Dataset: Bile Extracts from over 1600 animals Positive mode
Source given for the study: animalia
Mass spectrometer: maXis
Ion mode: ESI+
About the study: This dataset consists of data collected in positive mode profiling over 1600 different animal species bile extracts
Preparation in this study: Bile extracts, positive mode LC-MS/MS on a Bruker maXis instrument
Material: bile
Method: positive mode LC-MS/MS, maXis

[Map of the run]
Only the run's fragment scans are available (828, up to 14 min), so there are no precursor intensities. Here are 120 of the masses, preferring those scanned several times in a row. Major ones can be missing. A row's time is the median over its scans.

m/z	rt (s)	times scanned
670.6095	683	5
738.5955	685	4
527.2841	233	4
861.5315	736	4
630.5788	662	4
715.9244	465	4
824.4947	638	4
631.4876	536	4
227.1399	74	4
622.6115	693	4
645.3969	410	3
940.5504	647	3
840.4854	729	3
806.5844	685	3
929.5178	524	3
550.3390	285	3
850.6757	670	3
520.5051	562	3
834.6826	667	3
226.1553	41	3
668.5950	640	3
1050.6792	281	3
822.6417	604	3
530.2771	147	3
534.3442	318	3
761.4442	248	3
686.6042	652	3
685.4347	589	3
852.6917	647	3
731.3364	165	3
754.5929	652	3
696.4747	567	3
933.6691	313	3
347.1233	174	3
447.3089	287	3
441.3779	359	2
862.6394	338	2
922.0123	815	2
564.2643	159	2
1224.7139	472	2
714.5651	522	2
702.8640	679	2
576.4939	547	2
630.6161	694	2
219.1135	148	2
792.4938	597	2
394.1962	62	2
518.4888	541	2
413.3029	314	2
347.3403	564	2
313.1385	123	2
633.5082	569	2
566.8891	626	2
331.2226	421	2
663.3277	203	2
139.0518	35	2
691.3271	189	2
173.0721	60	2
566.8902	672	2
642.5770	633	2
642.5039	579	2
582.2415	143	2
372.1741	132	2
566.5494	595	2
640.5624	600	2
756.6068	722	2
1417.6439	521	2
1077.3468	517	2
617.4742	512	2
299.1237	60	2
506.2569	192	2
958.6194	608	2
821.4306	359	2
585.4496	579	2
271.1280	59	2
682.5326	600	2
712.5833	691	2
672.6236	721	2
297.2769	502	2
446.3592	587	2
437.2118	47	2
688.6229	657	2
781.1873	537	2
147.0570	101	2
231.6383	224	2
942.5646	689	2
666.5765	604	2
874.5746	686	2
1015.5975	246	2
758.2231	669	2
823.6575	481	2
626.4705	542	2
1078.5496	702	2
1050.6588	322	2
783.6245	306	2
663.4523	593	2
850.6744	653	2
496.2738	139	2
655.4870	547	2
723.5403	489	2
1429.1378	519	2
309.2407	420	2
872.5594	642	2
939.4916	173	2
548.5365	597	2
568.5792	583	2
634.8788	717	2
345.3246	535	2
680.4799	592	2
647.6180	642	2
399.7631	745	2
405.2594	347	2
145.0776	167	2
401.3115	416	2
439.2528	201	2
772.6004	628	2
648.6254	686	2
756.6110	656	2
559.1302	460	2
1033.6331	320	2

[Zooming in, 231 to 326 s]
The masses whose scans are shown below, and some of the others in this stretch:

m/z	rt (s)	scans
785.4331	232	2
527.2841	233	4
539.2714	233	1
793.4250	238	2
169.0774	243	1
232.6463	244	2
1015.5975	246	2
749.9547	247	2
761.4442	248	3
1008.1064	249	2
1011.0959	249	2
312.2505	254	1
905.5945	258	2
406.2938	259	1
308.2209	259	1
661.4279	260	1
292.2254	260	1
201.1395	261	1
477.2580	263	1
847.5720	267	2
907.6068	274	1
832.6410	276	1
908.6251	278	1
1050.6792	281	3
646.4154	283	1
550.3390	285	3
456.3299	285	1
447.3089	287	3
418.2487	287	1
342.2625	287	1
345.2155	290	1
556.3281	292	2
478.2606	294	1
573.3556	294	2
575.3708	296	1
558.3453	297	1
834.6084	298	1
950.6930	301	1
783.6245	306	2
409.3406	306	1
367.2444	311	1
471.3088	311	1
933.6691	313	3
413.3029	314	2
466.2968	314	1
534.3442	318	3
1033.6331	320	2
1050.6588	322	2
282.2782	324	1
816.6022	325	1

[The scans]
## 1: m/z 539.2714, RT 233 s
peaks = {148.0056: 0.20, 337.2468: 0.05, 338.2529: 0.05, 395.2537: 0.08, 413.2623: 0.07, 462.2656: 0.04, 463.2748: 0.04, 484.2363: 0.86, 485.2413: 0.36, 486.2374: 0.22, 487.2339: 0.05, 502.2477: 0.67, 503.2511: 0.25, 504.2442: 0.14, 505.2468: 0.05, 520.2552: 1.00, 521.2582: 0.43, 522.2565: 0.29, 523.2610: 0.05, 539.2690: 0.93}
Ranked ion formulas (unconfirmed): C30H39N2O7+ 0.45.

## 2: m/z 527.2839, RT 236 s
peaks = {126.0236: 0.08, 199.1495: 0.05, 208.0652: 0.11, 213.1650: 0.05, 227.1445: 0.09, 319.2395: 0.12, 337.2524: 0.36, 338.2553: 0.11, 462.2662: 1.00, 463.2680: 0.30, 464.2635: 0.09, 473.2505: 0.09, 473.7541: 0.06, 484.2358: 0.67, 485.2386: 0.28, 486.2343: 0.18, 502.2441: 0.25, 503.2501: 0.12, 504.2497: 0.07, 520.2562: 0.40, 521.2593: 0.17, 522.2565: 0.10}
Ion C27H43O10+, likely [M+H]+ of C27H42O10; structure open. (p = 0.80). Likely class: Steroids and steroid derivatives. This scan alone may not settle the call.
Peaks: 473.2505 C27H37O7+ loss of 3 H2O; 337.2524 C24H33O+; 319.2395 C24H31+; 227.1445 C16H19O+; 213.1650 C16H21+; 199.1495 C15H19+
Candidates for C27H42O10 [M+H]+, with the chance of each: CC12CC(=O)C3C(CCC4CC(OC5OC(C(=O)O)C(O)C(O)C5O)CCC43C)C1CCC2C(O)CO 0.14; CC12CCC(O)CC1CCC1C2CCC2(C)C1CCC2(O)C(=O)COC1OC(C(=O)O)C(O)C(O)C1O 0.03; none of these 0.83

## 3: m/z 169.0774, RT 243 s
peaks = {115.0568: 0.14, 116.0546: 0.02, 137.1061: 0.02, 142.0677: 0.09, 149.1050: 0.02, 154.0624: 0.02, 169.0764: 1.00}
Ion formula probably C11H9N2+. This scan alone may not settle the call.

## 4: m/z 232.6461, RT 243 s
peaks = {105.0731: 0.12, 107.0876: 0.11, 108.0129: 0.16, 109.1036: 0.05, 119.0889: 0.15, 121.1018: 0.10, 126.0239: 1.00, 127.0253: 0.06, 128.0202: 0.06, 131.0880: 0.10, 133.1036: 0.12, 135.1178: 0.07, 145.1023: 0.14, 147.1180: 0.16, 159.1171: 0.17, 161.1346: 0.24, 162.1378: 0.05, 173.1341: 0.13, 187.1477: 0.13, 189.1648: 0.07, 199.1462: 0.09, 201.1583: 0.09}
No annotation.

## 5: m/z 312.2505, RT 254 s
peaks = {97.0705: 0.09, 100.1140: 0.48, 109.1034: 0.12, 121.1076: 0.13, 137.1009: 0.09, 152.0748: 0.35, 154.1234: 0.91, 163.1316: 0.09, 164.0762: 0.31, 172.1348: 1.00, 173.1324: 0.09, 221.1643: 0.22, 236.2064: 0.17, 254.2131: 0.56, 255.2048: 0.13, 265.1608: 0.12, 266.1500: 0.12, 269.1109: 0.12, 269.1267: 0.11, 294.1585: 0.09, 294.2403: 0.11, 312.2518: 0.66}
Ion formula probably C18H34NO3+. (p = 0.52).
Peaks: 312.2518 precursor; 294.2403 C18H32NO2+ loss of H2O; 254.2131 C15H28NO2+ loss of C3H6O; 172.1348 C9H18NO2+; 163.1316 C8H19O3+; 154.1234 C9H16NO+; 109.1034 C8H13+; 100.1140 C6H14N+

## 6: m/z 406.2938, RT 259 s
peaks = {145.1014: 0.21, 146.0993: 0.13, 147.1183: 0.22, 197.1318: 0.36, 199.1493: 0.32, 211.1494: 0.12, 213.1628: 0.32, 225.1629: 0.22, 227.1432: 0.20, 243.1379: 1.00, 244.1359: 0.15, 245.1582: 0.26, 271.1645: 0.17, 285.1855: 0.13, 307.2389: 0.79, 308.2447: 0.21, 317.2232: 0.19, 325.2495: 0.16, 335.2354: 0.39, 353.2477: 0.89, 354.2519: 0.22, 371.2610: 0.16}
Composition C24H40NO4+; not identified further. This scan alone may not settle the call. Some main peaks are unassigned, so the spectrum may be mixed.

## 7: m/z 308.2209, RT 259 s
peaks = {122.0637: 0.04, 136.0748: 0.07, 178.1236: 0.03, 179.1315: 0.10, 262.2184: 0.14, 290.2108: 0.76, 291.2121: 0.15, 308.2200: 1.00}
Ion C18H30NO3+, likely [M+H]+ of C18H29NO3; structure open. (p = 0.94).
Peaks: 308.2200 precursor; 290.2108 C18H28NO2+ loss of H2O; 262.2184 C17H28NO+ loss of CH2O2; 178.1236 C11H16NO+; 136.0748 C8H10NO+
Candidates for C18H29NO3 [M+H]+, with the chance of each: 1-hydroxy-12-(5-hydroxy-6-methylpyridin-2-yl)dodecan-6-one, Cc1nc(CCCCCCC(=O)CCCCCO)ccc1O 0.06; 12-(4-hydroxyanilino)dodecanoic acid, O=C(O)CCCCCCCCCCCNc1ccc(O)cc1 0.04; O=C(O)CC1(CN2CC3(CCCCC3)CC2=O)CCCCC1 0.03; none of these 0.87

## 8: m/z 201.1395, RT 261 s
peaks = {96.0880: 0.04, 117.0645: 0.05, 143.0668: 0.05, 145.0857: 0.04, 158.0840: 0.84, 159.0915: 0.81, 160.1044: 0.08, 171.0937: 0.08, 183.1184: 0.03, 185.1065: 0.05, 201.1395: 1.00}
Ion C13H17N2+, likely [M+H]+ of C13H16N2; structure open. (p = 0.82).
Peaks: 201.1395 precursor; 185.1065 C12H13N2+ loss of CH4; 171.0937 C11H11N2+ loss of C2H6; 159.0915 C10H11N2+ loss of C3H6

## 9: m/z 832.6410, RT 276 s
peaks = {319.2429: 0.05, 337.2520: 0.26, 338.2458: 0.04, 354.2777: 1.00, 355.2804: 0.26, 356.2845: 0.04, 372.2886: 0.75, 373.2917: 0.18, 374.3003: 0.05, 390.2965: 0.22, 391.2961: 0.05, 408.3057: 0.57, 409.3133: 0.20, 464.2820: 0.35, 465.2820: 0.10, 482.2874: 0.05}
Ion formula probably C48H86N3O8+. This ion alone may not settle the call. (p = 0.81).
Peaks: 482.2874 C24H40N3O7+; 465.2820 C26H41O7+; 464.2820 C24H38N3O6+; 391.2961 C23H39N2O3+; 390.2965 C19H40N3O5+; 374.3003 C19H40N3O4+

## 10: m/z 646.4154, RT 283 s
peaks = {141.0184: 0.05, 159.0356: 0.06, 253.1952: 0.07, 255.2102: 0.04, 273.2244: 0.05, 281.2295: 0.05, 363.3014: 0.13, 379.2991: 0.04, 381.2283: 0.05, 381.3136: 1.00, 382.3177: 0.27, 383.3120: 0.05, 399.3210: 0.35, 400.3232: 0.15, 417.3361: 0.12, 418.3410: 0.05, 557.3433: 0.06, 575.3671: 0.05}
Ion formula probably C33H60NO11+.

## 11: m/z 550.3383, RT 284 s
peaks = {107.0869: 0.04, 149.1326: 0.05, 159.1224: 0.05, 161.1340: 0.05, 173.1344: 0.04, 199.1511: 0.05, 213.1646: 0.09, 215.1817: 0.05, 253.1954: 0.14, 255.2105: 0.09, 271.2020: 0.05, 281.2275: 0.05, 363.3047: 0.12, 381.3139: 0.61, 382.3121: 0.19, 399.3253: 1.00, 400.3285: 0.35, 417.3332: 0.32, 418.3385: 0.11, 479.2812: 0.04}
Composition C27H52NO8S+; not identified further.

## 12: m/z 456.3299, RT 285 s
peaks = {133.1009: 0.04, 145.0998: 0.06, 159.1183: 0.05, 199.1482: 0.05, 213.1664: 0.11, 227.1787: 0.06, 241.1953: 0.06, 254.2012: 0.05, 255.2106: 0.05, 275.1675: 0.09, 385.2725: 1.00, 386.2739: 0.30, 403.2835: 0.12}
Ion formula probably C25H46NO6+. (p = 0.54).
Peaks: 403.2835 C25H39O4+ loss of 2 H2O + NH3; 385.2725 C25H37O3+; 241.1953 C18H25+; 227.1787 C17H23+; 213.1664 C16H21+; 199.1482 C15H19+; 159.1183 C12H15+; 133.1009 C10H13+
Candidates for C25H42O6 [M+NH4]+, with the chance of each: COC(=O)C(O)CC(C)C1CC(O)C2C3C(O)CC4CC(O)CCC4(C)C3CCC12C 0.15; COC(=O)CCC(C)C1CCC2C3C(O)CC4CC(O)(O)CCC4(C)C3CC(O)C12C 0.07; COC(=O)CCC(C)C1CC(O)C2C3C(O)CC4CC(O)CCC4(C)C3CC(O)C12C 0.06; COOC(=O)CCC(C)C1CCC2C3C(O)CC4CC(O)CCC4(C)C3CC(O)C12C 0.05; COC1CC(O)CC2CC(O)C3C(CC(O)C4(C)C(C(C)CCC(=O)O)CCC34)C21C 0.03; none of these 0.64

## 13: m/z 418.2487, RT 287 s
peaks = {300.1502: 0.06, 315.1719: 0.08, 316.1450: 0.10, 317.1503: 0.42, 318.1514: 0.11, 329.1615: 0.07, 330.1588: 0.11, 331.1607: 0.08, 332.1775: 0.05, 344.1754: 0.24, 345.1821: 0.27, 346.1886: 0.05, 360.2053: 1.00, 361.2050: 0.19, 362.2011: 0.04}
Ranked ion formulas (unconfirmed): C26H32N3O2+ 0.45.

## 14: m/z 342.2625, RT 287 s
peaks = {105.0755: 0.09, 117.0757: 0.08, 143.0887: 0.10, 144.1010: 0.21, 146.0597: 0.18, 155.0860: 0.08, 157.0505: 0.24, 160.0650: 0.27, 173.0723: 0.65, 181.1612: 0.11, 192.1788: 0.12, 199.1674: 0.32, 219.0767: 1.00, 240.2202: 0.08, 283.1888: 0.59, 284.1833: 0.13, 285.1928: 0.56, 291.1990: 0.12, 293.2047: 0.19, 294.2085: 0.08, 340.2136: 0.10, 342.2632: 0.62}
Ion formula probably C19H36NO4+. This scan alone may not settle the call.

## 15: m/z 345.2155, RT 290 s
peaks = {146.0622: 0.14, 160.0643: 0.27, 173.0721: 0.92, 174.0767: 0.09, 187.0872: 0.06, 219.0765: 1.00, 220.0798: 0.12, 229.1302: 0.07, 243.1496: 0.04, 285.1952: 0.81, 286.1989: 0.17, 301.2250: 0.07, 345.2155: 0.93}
Ion C20H29N2O3+, likely [M+H]+ of C20H28N2O3; structure open. This scan alone may not settle the call. (p = 0.71).
Peaks: 345.2155 precursor; 301.2250 C19H29N2O+ loss of CO2; 285.1952 C18H25N2O+ loss of C2H4O2; 243.1496 C15H19N2O+; 219.0765 C11H11N2O3+; 187.0872 C11H11N2O+; 173.0721 C10H9N2O+; 146.0622 C9H8NO+

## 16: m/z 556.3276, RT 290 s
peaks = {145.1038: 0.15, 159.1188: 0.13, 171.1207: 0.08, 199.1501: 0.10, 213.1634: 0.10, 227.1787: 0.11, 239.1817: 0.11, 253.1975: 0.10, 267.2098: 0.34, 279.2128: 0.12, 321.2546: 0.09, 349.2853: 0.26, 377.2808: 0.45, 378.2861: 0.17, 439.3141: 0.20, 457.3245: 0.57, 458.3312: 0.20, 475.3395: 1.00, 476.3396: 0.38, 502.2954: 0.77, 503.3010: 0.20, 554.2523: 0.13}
Tentatively CC(CCC(O)C(C)C(=O)NCCS(=O)(=O)O)C1CCC2C3C(O)CC4CC(O)CCC4(C)C3CC(O)C12C or a related isomer (C29H51NO8S, [M+H-H2O]+). This scan alone may not settle the call. (p = 0.63).
Peaks: 502.2954 C29H44NO4S+ loss of 3 H2O; 475.3395 C29H47O5+ loss of H3NO2S; 377.2808 C27H37O+; 267.2098 C20H27+; 227.1787 C17H23+; 213.1634 C16H21+; 171.1207 C10H19S+; 159.1188 C12H15+; 145.1038 C8H17S+

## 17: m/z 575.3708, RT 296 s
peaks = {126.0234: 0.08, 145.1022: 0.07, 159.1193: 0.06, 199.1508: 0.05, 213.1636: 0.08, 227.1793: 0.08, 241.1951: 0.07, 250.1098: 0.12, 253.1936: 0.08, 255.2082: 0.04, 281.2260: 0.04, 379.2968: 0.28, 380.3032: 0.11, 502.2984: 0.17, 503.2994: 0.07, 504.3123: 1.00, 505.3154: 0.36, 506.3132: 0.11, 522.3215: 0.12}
Ion C29H55N2O7S+, likely [M+NH4]+ of C29H51NO7S; structure open. (p = 0.97).
Peaks: 522.3215 C29H48NO5S+ loss of 2 H2O + NH3; 506.3132 C25H48NO7S+ loss of C4H7N; 504.3123 C29H46NO4S+; 255.2082 C14H27N2O2+; 241.1951 C18H25+; 227.1793 C17H23+; 213.1636 C16H21+; 145.1022 C11H13+; 126.0234 C2H8NO3S+
Candidates for C29H51NO7S [M+NH4]+, with the chance of each: CC(CCCC(C)C1CCC2C3C(O)CC4CC(O)CCC4(C)C3CC(O)C12C)C(=O)NCCS(=O)(=O)O 0.47; none of these 0.53

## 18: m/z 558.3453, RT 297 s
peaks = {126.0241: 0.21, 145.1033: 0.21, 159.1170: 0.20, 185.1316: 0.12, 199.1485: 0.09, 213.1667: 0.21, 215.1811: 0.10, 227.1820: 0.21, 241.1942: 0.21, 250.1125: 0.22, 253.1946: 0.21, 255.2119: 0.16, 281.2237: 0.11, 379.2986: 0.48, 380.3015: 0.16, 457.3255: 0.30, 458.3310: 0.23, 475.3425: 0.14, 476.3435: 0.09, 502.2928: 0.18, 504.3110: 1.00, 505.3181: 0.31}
Comes out with scan 17, and together they fit one molecule, C29H51NO7S, as [M+NH4]+ there and [M+H]+ here. Tentatively CC(CCCC(C)C1CCC2C3C(O)CC4CC(O)CCC4(C)C3CC(O)C12C)C(=O)NCCS(=O)(=O)O or a related isomer (C29H51NO7S, [M+H]+). (p = 0.51).
Peaks: 505.3181 C26H49O7S+ loss of C3H3N; 504.3110 C29H46NO4S+ loss of 3 H2O; 379.2986 C27H39O+; 255.2119 C19H27+; 253.1946 C19H25+; 250.1125 C10H20NO4S+; 241.1942 C18H25+; 199.1485 C15H19+; 185.1316 C14H17+; 159.1170 C12H15+; 126.0241 C2H8NO3S+
Candidates for C29H51NO7S [M+H]+, with the chance of each: CC(CCCC(C)C1CCC2C3C(O)CC4CC(O)CCC4(C)C3CC(O)C12C)C(=O)NCCS(=O)(=O)O 0.39; none of these 0.61

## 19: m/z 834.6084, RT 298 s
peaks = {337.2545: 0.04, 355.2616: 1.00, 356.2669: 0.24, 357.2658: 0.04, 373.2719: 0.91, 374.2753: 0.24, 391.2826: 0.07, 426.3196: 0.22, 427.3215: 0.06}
Composition C48H84NO10+; not identified further. (p = 0.97).
Peaks: 391.2826 C24H39O4+; 373.2719 C24H37O3+; 355.2616 C24H35O2+; 337.2545 C24H33O+

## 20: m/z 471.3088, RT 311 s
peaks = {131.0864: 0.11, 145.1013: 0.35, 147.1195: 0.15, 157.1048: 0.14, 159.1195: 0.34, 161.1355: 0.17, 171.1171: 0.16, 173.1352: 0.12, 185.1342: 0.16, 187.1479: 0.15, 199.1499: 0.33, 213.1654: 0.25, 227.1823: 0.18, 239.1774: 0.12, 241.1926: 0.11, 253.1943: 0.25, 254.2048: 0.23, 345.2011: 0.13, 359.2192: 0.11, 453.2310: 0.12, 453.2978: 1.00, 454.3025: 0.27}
Composition C27H44NaO5+; not identified further. This ion alone may not settle the call. (p = 0.92).
Peaks: 453.2978 C27H42NaO4+ loss of H2O; 345.2011 C19H30NaO4+; 227.1823 C17H23+; 213.1654 C16H21+; 199.1499 C15H19+; 185.1342 C14H17+; 145.1013 C11H13+; 131.0864 C10H11+

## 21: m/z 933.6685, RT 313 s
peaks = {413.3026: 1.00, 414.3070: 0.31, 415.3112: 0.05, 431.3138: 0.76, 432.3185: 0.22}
Composition C54H93O12+; not identified further. (p = 0.99).
Peaks: 431.3138 C27H43O4+; 413.3026 C27H41O3+

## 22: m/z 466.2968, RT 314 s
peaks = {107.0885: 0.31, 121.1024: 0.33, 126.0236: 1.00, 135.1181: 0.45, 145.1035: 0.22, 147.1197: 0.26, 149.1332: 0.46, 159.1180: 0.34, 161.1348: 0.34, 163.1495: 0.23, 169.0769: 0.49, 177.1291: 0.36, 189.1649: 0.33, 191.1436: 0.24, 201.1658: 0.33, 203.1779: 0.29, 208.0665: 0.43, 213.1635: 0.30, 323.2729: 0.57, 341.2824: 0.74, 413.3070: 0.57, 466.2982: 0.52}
Composition C26H44NO4S+; not identified further. (p = 1.00). Likely class: Steroids and steroid derivatives.
Peaks: 466.2982 precursor; 341.2824 C24H37O+; 323.2729 C24H35+; 213.1635 C16H21+; 208.0665 C7H14NO4S+; 203.1779 C15H23+; 191.1436 C13H19O+; 189.1649 C14H21+; 177.1291 C12H17O+; 163.1495 C12H19+; 159.1180 C12H15+; 149.1332 C11H17+; 147.1197 C8H19S+; 135.1181 C10H15+; 126.0236 C2H8NO3S+; 121.1024 C9H13+

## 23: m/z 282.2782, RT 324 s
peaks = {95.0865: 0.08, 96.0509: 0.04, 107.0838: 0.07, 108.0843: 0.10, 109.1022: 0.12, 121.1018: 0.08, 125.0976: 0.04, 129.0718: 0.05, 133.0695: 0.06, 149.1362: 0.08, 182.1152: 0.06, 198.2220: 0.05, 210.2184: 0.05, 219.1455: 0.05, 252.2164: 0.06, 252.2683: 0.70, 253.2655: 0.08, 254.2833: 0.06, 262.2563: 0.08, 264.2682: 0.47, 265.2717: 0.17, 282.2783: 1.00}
Composition C18H36NO+; not identified further. (p = 1.00).
Peaks: 282.2783 precursor; 264.2682 C18H34N+ loss of H2O; 254.2833 C17H36N+ loss of CO; 252.2683 C17H34N+ loss of CH2O; 198.2220 C13H28N+ loss of C5H8O; 125.0976 C8H13O+; 121.1018 C9H13+; 109.1022 C8H13+; 95.0865 C7H11+

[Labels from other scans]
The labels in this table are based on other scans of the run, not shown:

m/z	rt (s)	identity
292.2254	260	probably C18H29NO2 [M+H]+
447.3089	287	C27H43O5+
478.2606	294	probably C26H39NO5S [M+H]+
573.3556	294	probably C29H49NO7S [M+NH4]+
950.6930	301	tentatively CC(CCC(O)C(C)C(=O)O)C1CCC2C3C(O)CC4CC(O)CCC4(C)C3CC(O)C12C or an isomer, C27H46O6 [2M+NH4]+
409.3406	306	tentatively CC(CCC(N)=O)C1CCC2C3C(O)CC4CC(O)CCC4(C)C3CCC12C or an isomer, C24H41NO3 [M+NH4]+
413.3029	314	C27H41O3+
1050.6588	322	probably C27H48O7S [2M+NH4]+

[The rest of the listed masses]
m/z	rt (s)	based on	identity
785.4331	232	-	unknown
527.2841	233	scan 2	probably C27H42O10 [M+H]+
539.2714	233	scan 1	unknown
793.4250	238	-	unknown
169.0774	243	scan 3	tentatively C11H9N2+
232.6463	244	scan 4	unknown
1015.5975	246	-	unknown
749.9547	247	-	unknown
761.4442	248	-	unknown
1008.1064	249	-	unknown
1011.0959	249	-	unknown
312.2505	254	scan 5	tentatively C18H34NO3+
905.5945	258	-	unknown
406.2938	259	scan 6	probably C24H40NO4+ (the spectrum may be mixed)
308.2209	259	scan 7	probably C18H29NO3 [M+H]+
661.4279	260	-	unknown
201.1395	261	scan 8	probably C13H16N2 [M+H]+
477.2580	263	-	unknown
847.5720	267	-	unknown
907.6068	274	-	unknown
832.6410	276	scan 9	tentatively C48H86N3O8+
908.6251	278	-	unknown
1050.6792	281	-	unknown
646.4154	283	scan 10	tentatively C33H60NO11+
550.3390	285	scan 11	probably C27H52NO8S+
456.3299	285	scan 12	tentatively C25H46NO6+
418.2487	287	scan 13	unknown
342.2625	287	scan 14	tentatively C19H36NO4+
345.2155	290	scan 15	probably C20H28N2O3 [M+H]+
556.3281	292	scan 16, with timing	tentatively CC(CCC(O)C(C)C(=O)NCCS(=O)(=O)O)C1CCC2C3C(O)CC4CC(O)CCC4(C)C3CC(O)C12C or an isomer, C29H51NO8S [M+H-H2O]+, though it may just be [M+H]+ of the molecule that gives 573.3556 (C29H49NO7S)
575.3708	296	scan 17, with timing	probably [M+NH4]+ of the molecule that gives 558.3453 (C29H51NO7S)
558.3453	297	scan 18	tentatively CC(CCCC(C)C1CCC2C3C(O)CC4CC(O)CCC4(C)C3CC(O)C12C)C(=O)NCCS(=O)(=O)O or an isomer, C29H51NO7S [M+H]+
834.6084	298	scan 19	C48H84NO10+
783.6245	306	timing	probably [2M+H]+ of the molecule that gives 409.3406 (C24H41NO3)
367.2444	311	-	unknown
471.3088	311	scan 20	probably C27H44NaO5+
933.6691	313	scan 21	C54H93O12+
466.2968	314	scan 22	C26H44NO4S+
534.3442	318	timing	probably [M+NH4]+ of the molecule that gives 1050.6588 (C27H48O7S)
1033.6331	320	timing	probably [2M+H]+ of the molecule that gives 1050.6588 (C27H48O7S)
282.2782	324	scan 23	C18H36NO+
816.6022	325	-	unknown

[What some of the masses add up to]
- At 297 s, 2 masses probably come from one molecule, tentatively CC(CCCC(C)C1CCC2C3C(O)CC4CC(O)CCC4(C)C3CC(O)C12C)C(=O)NCCS(=O)(=O)O or an isomer (C29H51NO7S): 558.3453 [M+H]+ and 575.3708 [M+NH4]+.
- At 306 s, 2 masses probably come from one molecule, tentatively CC(CCC(N)=O)C1CCC2C3C(O)CC4CC(O)CCC4(C)C3CCC12C or an isomer (C24H41NO3): 409.3406 [M+NH4]+ and 783.6245 [2M+H]+.
- At 322 s, 3 masses probably come from one molecule, C27H48O7S: 1050.6588 [2M+NH4]+, 534.3442 [M+NH4]+ and 1033.6331 [2M+H]+.